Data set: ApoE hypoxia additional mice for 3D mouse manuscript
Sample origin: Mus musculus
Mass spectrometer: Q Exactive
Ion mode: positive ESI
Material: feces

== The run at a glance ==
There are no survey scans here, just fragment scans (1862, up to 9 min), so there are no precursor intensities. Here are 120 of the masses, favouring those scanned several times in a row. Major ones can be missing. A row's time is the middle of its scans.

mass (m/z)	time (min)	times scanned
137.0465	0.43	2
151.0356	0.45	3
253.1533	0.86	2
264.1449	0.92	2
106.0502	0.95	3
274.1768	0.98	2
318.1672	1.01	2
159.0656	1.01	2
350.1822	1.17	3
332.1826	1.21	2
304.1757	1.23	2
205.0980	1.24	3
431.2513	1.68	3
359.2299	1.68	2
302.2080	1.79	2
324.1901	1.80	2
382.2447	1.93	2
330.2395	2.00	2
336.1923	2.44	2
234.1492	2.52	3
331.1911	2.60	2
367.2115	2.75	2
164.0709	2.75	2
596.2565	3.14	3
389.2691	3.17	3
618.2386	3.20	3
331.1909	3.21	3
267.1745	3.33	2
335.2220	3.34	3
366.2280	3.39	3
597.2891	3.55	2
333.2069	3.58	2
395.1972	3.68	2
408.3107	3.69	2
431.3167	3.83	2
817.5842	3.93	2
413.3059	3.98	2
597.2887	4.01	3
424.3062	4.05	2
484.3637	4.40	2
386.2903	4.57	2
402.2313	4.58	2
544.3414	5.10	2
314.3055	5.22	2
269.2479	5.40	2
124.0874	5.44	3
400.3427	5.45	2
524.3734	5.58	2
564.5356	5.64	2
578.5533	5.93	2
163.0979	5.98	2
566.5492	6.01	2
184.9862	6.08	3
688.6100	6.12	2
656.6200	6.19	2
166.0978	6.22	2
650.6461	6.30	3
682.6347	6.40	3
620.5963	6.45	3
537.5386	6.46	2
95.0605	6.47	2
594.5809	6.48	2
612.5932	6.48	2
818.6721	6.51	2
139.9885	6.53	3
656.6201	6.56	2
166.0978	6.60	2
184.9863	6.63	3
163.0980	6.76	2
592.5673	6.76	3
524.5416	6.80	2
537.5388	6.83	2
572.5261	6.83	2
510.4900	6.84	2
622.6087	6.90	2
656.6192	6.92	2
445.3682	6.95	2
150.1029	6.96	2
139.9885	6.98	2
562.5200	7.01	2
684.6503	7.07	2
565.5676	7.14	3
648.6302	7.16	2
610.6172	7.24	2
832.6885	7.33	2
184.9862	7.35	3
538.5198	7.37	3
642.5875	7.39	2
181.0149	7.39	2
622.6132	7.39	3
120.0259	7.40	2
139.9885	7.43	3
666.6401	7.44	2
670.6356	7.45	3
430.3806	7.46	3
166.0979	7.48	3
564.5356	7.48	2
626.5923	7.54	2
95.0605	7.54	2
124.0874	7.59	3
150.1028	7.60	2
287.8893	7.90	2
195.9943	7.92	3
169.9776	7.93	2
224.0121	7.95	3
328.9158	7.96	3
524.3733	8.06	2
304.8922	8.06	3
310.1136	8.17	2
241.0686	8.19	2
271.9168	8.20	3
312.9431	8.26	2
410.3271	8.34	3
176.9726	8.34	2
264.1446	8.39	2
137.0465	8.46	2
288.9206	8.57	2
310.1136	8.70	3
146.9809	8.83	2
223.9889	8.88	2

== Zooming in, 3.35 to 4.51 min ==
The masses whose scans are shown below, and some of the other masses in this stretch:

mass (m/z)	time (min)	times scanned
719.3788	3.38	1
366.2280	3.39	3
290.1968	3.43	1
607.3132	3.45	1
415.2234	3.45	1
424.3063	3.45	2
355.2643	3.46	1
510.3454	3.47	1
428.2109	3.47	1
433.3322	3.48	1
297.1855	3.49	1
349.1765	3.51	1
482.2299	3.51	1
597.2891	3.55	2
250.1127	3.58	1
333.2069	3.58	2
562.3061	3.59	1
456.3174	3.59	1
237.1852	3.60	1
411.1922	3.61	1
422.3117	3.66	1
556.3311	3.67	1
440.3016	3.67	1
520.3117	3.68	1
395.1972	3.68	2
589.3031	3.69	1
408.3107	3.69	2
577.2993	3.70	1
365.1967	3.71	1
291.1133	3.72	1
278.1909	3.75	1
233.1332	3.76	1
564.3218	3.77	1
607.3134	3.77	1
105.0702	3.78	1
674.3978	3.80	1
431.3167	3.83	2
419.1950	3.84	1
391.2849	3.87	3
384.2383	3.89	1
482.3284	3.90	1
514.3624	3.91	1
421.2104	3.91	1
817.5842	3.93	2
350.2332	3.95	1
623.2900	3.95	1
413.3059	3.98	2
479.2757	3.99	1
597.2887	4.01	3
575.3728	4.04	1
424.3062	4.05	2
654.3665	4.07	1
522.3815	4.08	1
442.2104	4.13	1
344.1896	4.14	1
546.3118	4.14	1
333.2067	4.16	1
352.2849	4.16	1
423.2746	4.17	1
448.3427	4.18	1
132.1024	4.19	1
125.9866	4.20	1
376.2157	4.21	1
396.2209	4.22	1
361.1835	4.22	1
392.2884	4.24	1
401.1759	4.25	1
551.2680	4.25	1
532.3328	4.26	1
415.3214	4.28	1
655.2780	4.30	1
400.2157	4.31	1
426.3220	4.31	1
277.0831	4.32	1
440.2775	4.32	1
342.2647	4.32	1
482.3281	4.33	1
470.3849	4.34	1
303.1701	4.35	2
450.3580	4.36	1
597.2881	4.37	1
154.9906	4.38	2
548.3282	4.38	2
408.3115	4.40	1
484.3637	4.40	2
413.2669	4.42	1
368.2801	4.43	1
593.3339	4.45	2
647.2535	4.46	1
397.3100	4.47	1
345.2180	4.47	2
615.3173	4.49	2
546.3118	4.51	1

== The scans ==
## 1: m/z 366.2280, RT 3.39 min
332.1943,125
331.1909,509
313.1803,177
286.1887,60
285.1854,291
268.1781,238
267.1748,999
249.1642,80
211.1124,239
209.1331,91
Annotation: Likely formula C20H28O5 ([M+NH4]+, ion C20H32NO5+). (p = 0.95). Class: Prenol lipids.
Peak assignments: 249.1642: C19H21+; 267.1748: C19H23O+; 285.1854: C19H25O2+; 313.1803: C20H25O3+; 331.1909: C20H27O4+

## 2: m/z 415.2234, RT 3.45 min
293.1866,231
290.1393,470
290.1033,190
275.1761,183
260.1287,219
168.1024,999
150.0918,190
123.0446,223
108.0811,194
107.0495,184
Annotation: Best ion formula, uncertain: C23H31N2O5+. (p = 0.50).
Peak assignments: 107.0495: C7H7O+; 108.0811: C7H10N+; 123.0446: C7H7O2+; 150.0918: C9H12NO+; 168.1024: C9H14NO2+; 260.1287: C15H18NO3+; 275.1761: C16H23N2O2+; 290.1033: C15H16NO5+; 290.1393: C16H20NO4+; 293.1866: C16H25N2O3+

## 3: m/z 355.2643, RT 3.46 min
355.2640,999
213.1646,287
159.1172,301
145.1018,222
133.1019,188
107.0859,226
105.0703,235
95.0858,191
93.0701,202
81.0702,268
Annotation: Composition C24H35O2+; not identified further. (p = 1.00). Class: Steroids and steroid derivatives.
Peak assignments: 81.0702: C6H9+; 93.0701: C7H9+; 95.0858: C7H11+; 105.0703: C8H9+; 107.0859: C8H11+; 133.1019: C10H13+; 145.1018: C11H13+; 159.1172: C12H15+; 213.1646: C16H21+; 355.2640: precursor

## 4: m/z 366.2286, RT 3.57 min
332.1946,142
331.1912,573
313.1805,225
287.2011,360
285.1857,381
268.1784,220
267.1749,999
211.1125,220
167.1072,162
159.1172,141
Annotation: Likely formula C20H28O5 ([M+NH4]+, ion C20H32NO5+). (p = 0.91).
Peak assignments: 159.1172: C12H15+; 167.1072: C10H15O2+; 267.1749: C19H23O+; 285.1857: C19H25O2+; 287.2011: C19H27O2+; 313.1805: C20H25O3+; 331.1912: C20H27O4+

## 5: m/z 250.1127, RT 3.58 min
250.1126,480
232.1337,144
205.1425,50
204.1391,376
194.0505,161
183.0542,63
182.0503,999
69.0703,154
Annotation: [M+H]+ of C11H15N5S; best candidate, uncertain: N-(3-methylbut-2-enyl)-2-methylsulfanyl-7H-purin-6-amine, CSc1nc(NCC=C(C)C)c2[nH]cnc2n1. (p = 0.69). Class: Imidazopyrimidines.
Candidates for C11H15N5S [M+H]+, with the chance of each: N-(3-methylbut-2-enyl)-2-methylsulfanyl-7H-purin-6-amine, CSc1nc(NCC=C(C)C)c2[nH]cnc2n1: 0.69; other: 0.31
Peak assignments: 69.0703: C5H9+; 182.0503: C6H8N5S+; 194.0505: C7H8N5S+; 250.1126: precursor

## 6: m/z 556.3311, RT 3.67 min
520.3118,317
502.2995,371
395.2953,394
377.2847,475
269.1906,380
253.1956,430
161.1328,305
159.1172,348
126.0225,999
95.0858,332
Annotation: Likely formula C29H49NO7S ([M+H]+, ion C29H50NO7S+). (p = 0.85).
Peak assignments: 95.0858: C7H11+; 126.0225: C2H8NO3S+; 159.1172: C12H15+; 161.1328: C12H17+; 253.1956: C19H25+; 269.1906: C19H25O+; 377.2847: C27H37O+; 395.2953: C27H39O2+; 502.2995: C29H44NO4S+; 520.3118: C29H46NO5S+

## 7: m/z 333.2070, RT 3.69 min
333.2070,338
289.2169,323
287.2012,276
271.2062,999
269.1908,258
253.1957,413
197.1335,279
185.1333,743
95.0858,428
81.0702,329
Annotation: Composition C20H29O4+; not identified further. (p = 1.00).
Peak assignments: 81.0702: C6H9+; 95.0858: C7H11+; 185.1333: C14H17+; 197.1335: C15H17+; 253.1957: C19H25+; 269.1908: C19H25O+; 271.2062: C19H27O+; 287.2012: C19H27O2+; 289.2169: C19H29O2+; 333.2070: precursor

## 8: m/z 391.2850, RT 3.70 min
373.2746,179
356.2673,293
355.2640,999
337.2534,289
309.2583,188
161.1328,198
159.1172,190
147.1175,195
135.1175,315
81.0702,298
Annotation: Likely formula C24H38O4 ([M+H]+, ion C24H39O4+). (p = 0.79).
Candidates for C24H38O4 [M+H]+, with the chance of each: 3beta,6beta-Dihydroxychol-4-en-24-oic Acid, CC(CCC(=O)O)C1CCC2C3CC(O)C4=CC(O)CCC4(C)C3CCC12C: 0.06; 3beta,7beta-Dihydroxychol-5-en-24-oic Acid, CC(CCC(=O)O)C1CCC2C3C(O)C=C4CC(O)CCC4(C)C3CCC12C: 0.06; other: 0.88
Peak assignments: 81.0702: C6H9+; 135.1175: C10H15+; 147.1175: C11H15+; 159.1172: C12H15+; 161.1328: C12H17+; 309.2583: C23H33+; 337.2534: C24H33O+; 355.2640: C24H35O2+; 373.2746: C24H37O3+

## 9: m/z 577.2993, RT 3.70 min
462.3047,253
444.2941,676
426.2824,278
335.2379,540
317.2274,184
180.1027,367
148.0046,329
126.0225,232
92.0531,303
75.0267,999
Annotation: No annotation.

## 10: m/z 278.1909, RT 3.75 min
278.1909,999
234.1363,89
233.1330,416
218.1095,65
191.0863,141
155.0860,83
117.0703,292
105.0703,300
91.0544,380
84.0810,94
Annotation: C20H23N, seen as [M+H]+. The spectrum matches Amitriptyline, CN(C)CCC=C1c2ccccc2CCc2ccccc21 (MSI level 2).
Peak assignments: 84.0810: C5H10N+; 91.0544: C7H7+ benzyl/tropylium; 105.0703: C8H9+; 117.0703: C9H9+; 155.0860: C12H11+; 191.0863: C15H11+; 218.1095: C17H14+•; 233.1330: C18H17+; 278.1909: precursor

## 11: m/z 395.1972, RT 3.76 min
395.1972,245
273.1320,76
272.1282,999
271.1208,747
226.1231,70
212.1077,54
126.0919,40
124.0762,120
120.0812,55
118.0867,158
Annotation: Best ion formula, uncertain: C23H27N2O4+. (p = 0.59).
Peak assignments: 118.0867: C5H12NO2+; 120.0812: C8H10N+; 124.0762: C7H10NO+; 126.0919: C7H12NO+; 212.1077: C14H14NO+; 226.1231: C15H16NO+; 271.1208: C16H17NO3+•; 272.1282: C16H18NO3+; 395.1972: precursor

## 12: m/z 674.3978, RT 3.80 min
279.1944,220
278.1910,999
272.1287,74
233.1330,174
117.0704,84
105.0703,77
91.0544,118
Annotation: By mass alone: 117.0704 C9H9+, 105.0703 C8H9+, 91.0544 C7H7+.

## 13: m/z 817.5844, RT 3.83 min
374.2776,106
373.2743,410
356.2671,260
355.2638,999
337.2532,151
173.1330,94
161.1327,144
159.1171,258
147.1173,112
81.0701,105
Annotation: Composition C48H81O10+; not identified further. (p = 1.00). Class: Steroids and steroid derivatives.
Peak assignments: 81.0701: C6H9+; 147.1173: C11H15+; 159.1171: C12H15+; 161.1327: C12H17+; 173.1330: C13H17+; 337.2532: C24H33O+; 355.2638: C24H35O2+; 373.2743: C24H37O3+

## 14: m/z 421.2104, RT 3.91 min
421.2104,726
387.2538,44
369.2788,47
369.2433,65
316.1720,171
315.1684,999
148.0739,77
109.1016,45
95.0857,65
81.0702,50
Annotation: Best ion formula, uncertain: C23H30N2NaO4+. (p = 0.76).
Peak assignments: 81.0702: C6H9+; 95.0857: C7H11+; 109.1016: C8H13+; 148.0739: C7H11NNaO+; 315.1684: C16H24N2NaO3+; 421.2104: precursor

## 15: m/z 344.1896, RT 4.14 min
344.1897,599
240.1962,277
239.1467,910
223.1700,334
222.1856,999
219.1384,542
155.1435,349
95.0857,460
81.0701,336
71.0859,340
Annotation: Likely formula C17H29NO4S ([M+H]+, ion C17H30NO4S+). (p = 0.71).
Peak assignments: 71.0859: C5H11+; 81.0701: C6H9+; 95.0857: C7H11+; 155.1435: C10H19O+; 219.1384: C14H19O2+; 222.1856: C14H24NO+; 223.1700: C14H23O2+; 239.1467: C14H23OS+; 240.1962: C14H26NO2+; 344.1897: precursor

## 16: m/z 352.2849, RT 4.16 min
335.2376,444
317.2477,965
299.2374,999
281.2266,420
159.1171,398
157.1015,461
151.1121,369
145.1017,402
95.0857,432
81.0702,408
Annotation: Likely formula C21H34O3 ([M+NH4]+, ion C21H38NO3+). (p = 0.73).
Candidates for C21H34O3 [M+NH4]+, with the chance of each: CC(=O)C1CCC2C3CC(O)C4CC(O)CCC4(C)C3CCC12C: 0.34; 5alpha-pregnan-3alpha,11beta-diol-20-one, CC(=O)C1CCC2C3CCC4CC(O)CCC4(C)C3C(O)CC12C: 0.24; CC(=O)C1(O)CCC2C3CCC4CC(O)CCC4(C)C3CCC21C: 0.07; 3alpha,12alpha-Dihydroxy-5beta-pregnan-20-one, CC(=O)C1CCC2C3CCC4CC(O)CCC4(C)C3CC(O)C12C: 0.06; CCC1C(=O)CC2C3CCC4CC(O)C(O)CC4(C)C3CCC12C: 0.03; other: 0.26
Peak assignments: 81.0702: C6H9+; 95.0857: C7H11+; 145.1017: C11H13+; 151.1121: C10H15O+; 157.1015: C12H13+; 159.1171: C12H15+; 281.2266: C21H29+; 299.2374: C21H31O+; 317.2477: C21H33O2+

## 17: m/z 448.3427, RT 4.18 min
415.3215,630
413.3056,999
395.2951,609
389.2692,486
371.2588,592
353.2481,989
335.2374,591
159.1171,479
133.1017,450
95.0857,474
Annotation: Composition C27H46NO4+; not identified further. Another ion of the same compound would help confirm this. (p = 0.97).
Peak assignments: 95.0857: C7H11+; 133.1017: C10H13+; 159.1171: C12H15+; 335.2374: C24H31O+; 353.2481: C24H33O2+; 371.2588: C24H35O3+; 389.2692: C24H37O4+; 395.2951: C27H39O2+; 413.3056: C27H41O3+

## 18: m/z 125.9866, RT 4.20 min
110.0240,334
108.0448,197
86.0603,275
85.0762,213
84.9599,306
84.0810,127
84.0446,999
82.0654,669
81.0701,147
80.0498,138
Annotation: Not annotated.

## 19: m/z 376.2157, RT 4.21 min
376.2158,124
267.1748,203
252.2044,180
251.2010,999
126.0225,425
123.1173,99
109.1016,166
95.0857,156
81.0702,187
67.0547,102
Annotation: Tentatively the lipid FA 16:2;O amide of taurine (C18H33NO5S, [M+H]+). (p = 0.63).
Peak assignments: 67.0547: C5H7+; 81.0702: C6H9+; 95.0857: C7H11+; 109.1016: C8H13+; 123.1173: C9H15+; 126.0225: C2H8NO3S+; 251.2010: C16H27O2+; 376.2158: precursor

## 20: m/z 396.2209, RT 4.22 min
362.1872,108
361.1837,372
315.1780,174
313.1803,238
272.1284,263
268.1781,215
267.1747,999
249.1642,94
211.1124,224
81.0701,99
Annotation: Likely formula C21H30O4S ([M+NH4]+, ion C21H34NO4S+). (p = 0.88).
Peak assignments: 81.0701: C6H9+; 211.1124: C15H15O+; 249.1642: C19H21+; 267.1747: C19H23O+; 313.1803: C20H25O3+; 315.1780: C20H27OS+; 361.1837: C21H29O3S+

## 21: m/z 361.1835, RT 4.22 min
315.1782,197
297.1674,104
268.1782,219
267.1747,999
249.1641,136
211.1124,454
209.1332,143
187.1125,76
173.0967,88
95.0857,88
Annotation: Comes out with scan 20, and together they fit one molecule, C21H30O4S, as [M+NH4]+ there and [M+H-H2O]+ here. Without that clue: Formula candidates: C21H27ClFN2+, score 0.59; C21H29O3S+, score 0.40. If right, neutral C21H26ClFN2, [M+H]+. Assuming C21H27ClFN2+: fragments: 249.1641 C19H21+, 209.1332 C16H17+, 95.0857 C7H11+.

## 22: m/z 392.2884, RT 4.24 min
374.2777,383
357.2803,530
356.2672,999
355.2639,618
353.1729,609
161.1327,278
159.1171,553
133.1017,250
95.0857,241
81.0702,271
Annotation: Likely formula C24H38O4 ([M+H]+, ion C24H39O4+). (p = 0.76) Class: Steroids and steroid derivatives. What was isolated is the M+1 isotope of that ion.

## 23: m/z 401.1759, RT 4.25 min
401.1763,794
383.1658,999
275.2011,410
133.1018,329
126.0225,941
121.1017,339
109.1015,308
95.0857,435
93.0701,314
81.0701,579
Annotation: Appears at about the same time as scan 20, and the two masses fit one molecule, C21H30O4S, as [M+NH4]+ there and [M+Na]+ here. That would make the ion C21H30NaO4S+.
Peak assignments: 81.0701: C6H9+; 93.0701: C7H9+; 95.0857: C7H11+; 109.1015: C8H13+; 121.1017: C9H13+; 133.1018: C10H13+; 275.2011: C18H27O2+; 383.1658: C21H28NaO3S+; 401.1763: precursor

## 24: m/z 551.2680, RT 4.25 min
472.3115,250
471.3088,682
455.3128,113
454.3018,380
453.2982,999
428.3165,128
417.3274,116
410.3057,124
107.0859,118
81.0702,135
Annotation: Best ion formula, uncertain: C27H44NaO8S+. (p = 0.54).
Peak assignments: 81.0702: C6H9+; 107.0859: C8H11+; 453.2982: C27H42NaO4+; 455.3128: C27H44NaO4+; 471.3088: C27H44NaO5+

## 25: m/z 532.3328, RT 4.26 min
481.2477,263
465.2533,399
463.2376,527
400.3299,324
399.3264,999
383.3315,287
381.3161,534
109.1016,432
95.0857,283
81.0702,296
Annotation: By mass alone: 109.1016 C8H13+, 95.0857 C7H11+, 81.0702 C6H9+.

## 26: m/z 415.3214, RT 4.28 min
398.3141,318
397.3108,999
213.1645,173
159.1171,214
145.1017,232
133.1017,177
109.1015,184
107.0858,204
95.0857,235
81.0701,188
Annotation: [M+H-2H2O]+ of C27H46O5; probably trihydroxycholestanoic acid, CC(CCCC(C)C1CCC2C3C(O)CC4CC(O)CCC4(C)C3CC(O)C12C)C(=O)O or a near isomer. (p = 0.83). Class: Steroids and steroid derivatives.
Candidates for C27H46O5 [M+H-2H2O]+, with the chance of each: trihydroxycholestanoic acid, CC(CCCC(C)C1CCC2C3C(O)CC4CC(O)CCC4(C)C3CC(O)C12C)C(=O)O: 0.21; CC(CCCC(C)C1CC(O)C2C3C(O)CC4CC(O)CCC4(C)C3CCC12C)C(=O)O: 0.06; CCC1C(O)C2C(CC(O)C3(C)C(C(C)CC(C)C(=O)O)CCC23)C2(C)CCC(O)CC12: 0.04; other: 0.69
Peak assignments: 81.0701: C6H9+; 95.0857: C7H11+; 107.0858: C8H11+; 109.1015: C8H13+; 133.1017: C10H13+; 145.1017: C11H13+; 159.1171: C12H15+; 213.1645: C16H21+; 397.3108: C27H41O2+

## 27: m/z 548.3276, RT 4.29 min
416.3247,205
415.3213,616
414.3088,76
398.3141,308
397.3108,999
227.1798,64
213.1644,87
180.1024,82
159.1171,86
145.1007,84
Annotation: Likely formula C27H46O8S ([M+NH4]+, ion C27H50NO8S+).

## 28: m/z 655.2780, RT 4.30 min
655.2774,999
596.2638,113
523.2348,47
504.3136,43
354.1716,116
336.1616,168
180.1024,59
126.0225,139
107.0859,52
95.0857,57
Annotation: Precursor loses C5H8O4 to 523.2348. By mass alone: 107.0859 C8H11+, 95.0857 C7H11+.

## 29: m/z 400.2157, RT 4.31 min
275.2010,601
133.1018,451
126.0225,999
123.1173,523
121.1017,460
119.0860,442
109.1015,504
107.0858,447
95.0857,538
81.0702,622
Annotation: Formula candidates: C20H34NO5S+, score 0.88. Assuming C20H34NO5S+: fragment formulas: 275.2010 C18H27O2+, 133.1018 C10H13+, 126.0225 C2H8NO3S+, 123.1173 C9H15+, 121.1017 C9H13+, 119.0860 C9H11+, 109.1015 C8H13+, 107.0858 C8H11+, 95.0857 C7H11+, 81.0702 C6H9+.

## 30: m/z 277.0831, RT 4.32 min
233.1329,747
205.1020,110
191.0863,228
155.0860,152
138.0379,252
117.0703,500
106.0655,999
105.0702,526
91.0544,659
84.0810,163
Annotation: By mass alone: 155.0860 C12H11+, 117.0703 C9H9+, 106.0655 C7H8N+, 105.0702 C8H9+, 91.0544 C7H7+.

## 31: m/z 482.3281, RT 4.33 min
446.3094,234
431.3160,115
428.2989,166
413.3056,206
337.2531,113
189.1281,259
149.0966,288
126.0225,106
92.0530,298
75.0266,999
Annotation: Likely formula C27H47NO4S ([M+H]+, ion C27H48NO4S+). (p = 0.71). Class: Steroids and steroid derivatives.
Candidates for C27H47NO4S [M+H]+, with the chance of each: CSCCNC(=O)CCC(C)C1CCC2C3C(O)C(O)C4CC(O)CCC4(C)C3CCC12C: 0.41; CSCCNC(=O)CCC(C)C1CCC2C3C(O)CC4CC(O)CCC4(C)C3CC(O)C12C: 0.19; other: 0.40
Peak assignments: 75.0266: C3H7S+; 92.0530: C3H10NS+; 126.0225: C2H8NO3S+; 149.0966: C10H13O+; 189.1281: C13H17O+; 337.2531: C24H33O+; 413.3056: C27H41O3+; 428.2989: C27H42NOS+; 431.3160: C27H43O4+; 446.3094: C27H44NO2S+

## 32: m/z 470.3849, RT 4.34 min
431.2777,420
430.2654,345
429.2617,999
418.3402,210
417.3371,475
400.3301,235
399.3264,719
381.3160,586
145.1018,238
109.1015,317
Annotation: Likely formula C27H48O5 ([M+NH4]+, ion C27H52NO5+). (p = 0.99). Class: Steroids and steroid derivatives.
Candidates for C27H48O5 [M+NH4]+, with the chance of each: 5beta-Bufol, CC(CCCC(C)(O)CO)C1CCC2C3C(O)CC4CC(O)CCC4(C)C3CC(O)C12C: 0.07; 5b-Cholestane-3a,7a,12a,23R,25-pentol, CC(CC(O)CC(C)(C)O)C1CCC2C3C(O)CC4CC(O)CCC4(C)C3CC(O)C12C: 0.05; Latimerol, CC(CCCC(CO)CO)C1CCC2C3C(O)CC4CC(O)CCC4(C)C3CC(O)C12C: 0.04; 5b-Cholestane-3a,7a,12a,24,25-pentol, CC(CCC(O)C(C)(C)O)C1CCC2C3C(O)CC4CC(O)CCC4(C)C3CC(O)C12C: 0.03; other: 0.81
Peak assignments: 109.1015: C8H13+; 145.1018: C11H13+; 381.3160: C27H41O+; 399.3264: C27H43O2+; 417.3371: C27H45O3+

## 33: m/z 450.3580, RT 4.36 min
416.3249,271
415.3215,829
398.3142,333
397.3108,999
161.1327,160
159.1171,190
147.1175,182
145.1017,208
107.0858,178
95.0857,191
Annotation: Likely formula C27H44O4 ([M+NH4]+, ion C27H48NO4+). (p = 0.89). Class: Steroids and steroid derivatives.
Candidates for C27H44O4 [M+NH4]+, with the chance of each: 3beta,7alpha-Dihydroxy-5-cholestenoate, CC(CCCC(C)C1CCC2C3C(O)C=C4CC(O)CCC4(C)C3CCC12C)C(=O)O: 0.17; CC(CCCC(C)C1CCC2C3=CCC4CC(O)CCC4(C)C3CC(O)C21C)C(=O)O (in silico): 0.03; other: 0.80
Peak assignments: 95.0857: C7H11+; 107.0858: C8H11+; 145.1017: C11H13+; 147.1175: C11H15+; 159.1171: C12H15+; 161.1327: C12H17+; 397.3108: C27H41O2+; 415.3215: C27H43O3+

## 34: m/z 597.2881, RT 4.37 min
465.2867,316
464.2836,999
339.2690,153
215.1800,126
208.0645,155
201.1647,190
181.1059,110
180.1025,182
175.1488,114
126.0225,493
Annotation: Composition C26H49N2O9S2+; not identified further. (p = 0.99). Class: Steroids and steroid derivatives.
Peak assignments: 126.0225: C2H8NO3S+; 175.1488: C13H19+; 180.1025: C10H14NO2+; 181.1059: C11H17S+; 201.1647: C15H21+; 208.0645: C7H14NO4S+; 215.1800: C16H23+; 339.2690: C24H35O+

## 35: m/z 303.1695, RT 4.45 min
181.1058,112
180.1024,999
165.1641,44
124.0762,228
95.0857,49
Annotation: Best ion formula, uncertain: C17H23N2O3+. (p = 0.53).
Peak assignments: 95.0857: C7H11+; 124.0762: C7H10NO+; 180.1024: C10H14NO2+

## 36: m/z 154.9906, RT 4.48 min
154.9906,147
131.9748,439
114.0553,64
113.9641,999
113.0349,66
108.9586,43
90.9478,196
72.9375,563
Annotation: Reads as inorganic or metal-containing ion. (p = 0.80)

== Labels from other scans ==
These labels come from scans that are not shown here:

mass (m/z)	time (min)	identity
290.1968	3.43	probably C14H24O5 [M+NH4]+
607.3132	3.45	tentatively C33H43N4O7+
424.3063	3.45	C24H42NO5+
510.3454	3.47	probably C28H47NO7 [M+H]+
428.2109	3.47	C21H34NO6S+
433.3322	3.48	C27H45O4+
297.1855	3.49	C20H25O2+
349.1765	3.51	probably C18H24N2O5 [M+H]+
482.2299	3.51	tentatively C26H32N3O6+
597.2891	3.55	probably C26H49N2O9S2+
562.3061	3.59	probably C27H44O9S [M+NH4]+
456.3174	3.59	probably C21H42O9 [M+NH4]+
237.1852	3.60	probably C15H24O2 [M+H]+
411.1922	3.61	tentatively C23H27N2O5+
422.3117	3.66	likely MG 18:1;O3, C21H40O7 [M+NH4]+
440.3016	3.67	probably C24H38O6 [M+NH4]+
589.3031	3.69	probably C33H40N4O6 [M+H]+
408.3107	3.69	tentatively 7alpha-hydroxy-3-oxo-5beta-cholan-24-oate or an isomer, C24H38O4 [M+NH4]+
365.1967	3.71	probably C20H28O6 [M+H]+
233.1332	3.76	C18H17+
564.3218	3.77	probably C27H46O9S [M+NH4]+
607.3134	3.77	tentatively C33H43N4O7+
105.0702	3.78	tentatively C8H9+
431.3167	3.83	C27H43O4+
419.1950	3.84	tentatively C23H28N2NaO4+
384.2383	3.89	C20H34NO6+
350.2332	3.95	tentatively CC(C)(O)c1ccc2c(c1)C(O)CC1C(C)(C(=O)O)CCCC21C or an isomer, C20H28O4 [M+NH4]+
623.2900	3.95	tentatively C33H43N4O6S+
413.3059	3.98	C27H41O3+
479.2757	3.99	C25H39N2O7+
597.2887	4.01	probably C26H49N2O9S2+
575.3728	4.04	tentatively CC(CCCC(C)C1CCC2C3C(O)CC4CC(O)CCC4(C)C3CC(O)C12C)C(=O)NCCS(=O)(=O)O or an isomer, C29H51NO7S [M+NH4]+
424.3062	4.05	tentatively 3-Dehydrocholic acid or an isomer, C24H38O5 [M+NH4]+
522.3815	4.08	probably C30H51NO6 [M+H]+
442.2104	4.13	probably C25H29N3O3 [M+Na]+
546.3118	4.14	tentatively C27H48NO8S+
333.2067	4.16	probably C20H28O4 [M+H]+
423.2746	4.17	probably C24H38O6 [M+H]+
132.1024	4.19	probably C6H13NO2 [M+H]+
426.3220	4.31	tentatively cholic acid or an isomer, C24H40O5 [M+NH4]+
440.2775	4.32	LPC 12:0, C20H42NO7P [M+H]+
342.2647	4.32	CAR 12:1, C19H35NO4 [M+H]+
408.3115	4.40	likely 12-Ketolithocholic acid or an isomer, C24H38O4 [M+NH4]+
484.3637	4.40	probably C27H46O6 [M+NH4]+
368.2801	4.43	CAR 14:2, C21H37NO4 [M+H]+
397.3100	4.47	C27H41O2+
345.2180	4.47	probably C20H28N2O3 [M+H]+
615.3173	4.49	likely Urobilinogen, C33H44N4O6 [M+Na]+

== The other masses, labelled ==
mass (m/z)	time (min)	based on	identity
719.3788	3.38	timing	probably [2M+Na]+ of the molecule that gives 366.2280 (C20H28O5)
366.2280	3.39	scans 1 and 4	probably C20H28O5 [M+NH4]+
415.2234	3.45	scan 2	tentatively C23H31N2O5+
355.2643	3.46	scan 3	C24H35O2+
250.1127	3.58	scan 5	tentatively N-(3-methylbut-2-enyl)-2-methylsulfanyl-7H-purin-6-amine, C11H15N5S [M+H]+
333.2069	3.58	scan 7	C20H29O4+
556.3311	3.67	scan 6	probably C29H49NO7S [M+H]+
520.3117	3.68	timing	probably [M+H-2H2O]+ of the molecule that gives 556.3311 (C29H49NO7S)
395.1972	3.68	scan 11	tentatively C23H27N2O4+
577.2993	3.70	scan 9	unknown
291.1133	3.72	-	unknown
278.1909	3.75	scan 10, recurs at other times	putatively Amitriptyline, C20H23N [M+H]+ (perhaps background, or a peak's tail)
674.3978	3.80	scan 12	unknown
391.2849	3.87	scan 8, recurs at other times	probably C24H38O4 [M+H]+ (perhaps background, or a peak's tail)
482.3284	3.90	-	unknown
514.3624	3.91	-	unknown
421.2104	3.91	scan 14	tentatively C23H30N2NaO4+
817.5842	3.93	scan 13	C48H81O10+
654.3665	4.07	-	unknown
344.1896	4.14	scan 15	probably C17H29NO4S [M+H]+
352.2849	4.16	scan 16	probably C21H34O3 [M+NH4]+
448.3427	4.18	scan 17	probably C27H46NO4+
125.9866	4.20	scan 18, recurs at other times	unknown (perhaps background, or a peak's tail)
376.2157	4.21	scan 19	tentatively FA 16:2;O amide of taurine, C18H33NO5S [M+H]+
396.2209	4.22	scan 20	probably C21H30O4S [M+NH4]+
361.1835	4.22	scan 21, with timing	probably [M+H-H2O]+ of the molecule that gives 396.2209 (C21H30O4S)
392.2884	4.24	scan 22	perhaps an isotope peak of C24H39O4+
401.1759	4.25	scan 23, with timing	probably [M+Na]+ of the molecule that gives 396.2209 (C21H30O4S)
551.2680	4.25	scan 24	tentatively C27H44NaO8S+
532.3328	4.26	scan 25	unknown
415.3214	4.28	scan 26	likely trihydroxycholestanoic acid or an isomer, C27H46O5 [M+H-2H2O]+
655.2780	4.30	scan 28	unknown
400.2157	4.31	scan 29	unknown
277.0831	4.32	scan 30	unknown
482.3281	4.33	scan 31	probably C27H47NO4S [M+H]+
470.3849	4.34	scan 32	probably C27H48O5 [M+NH4]+
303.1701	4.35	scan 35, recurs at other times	tentatively C17H23N2O3+ (perhaps background, or a peak's tail)
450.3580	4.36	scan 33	probably C27H44O4 [M+NH4]+
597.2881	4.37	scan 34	C26H49N2O9S2+
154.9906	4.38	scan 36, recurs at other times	probably an inorganic or metal-containing ion (perhaps background, or a peak's tail)
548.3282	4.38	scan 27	probably C27H46O8S [M+NH4]+
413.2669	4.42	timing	probably [M+Na]+ of the molecule that gives 408.3115 (likely 12-Ketolithocholic acid or an isomer)
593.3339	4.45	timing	probably [M+H]+ of the molecule that gives 615.3173 (likely Urobilinogen)
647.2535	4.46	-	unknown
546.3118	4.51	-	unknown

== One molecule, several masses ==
- At 3.39 min, 2 masses probably come from one molecule, C20H28O5: 366.2280 [M+NH4]+ and 719.3788 [2M+Na]+.
- At 3.67 min, 2 masses probably come from one molecule, C29H49NO7S: 556.3311 [M+H]+ and 520.3117 [M+H-2H2O]+.
- At 4.22 min, 3 masses probably come from one molecule, C21H30O4S: 396.2209 [M+NH4]+, 401.1759 [M+Na]+ and 361.1835 [M+H-H2O]+.
- At 4.40 min, 2 masses probably come from one molecule, likely 12-Ketolithocholic acid or an isomer (C24H38O4): 408.3115 [M+NH4]+ and 413.2669 [M+Na]+.
- At 4.49 min, 2 masses probably come from one molecule, likely Urobilinogen (C33H44N4O6): 615.3173 [M+Na]+ and 593.3339 [M+H]+.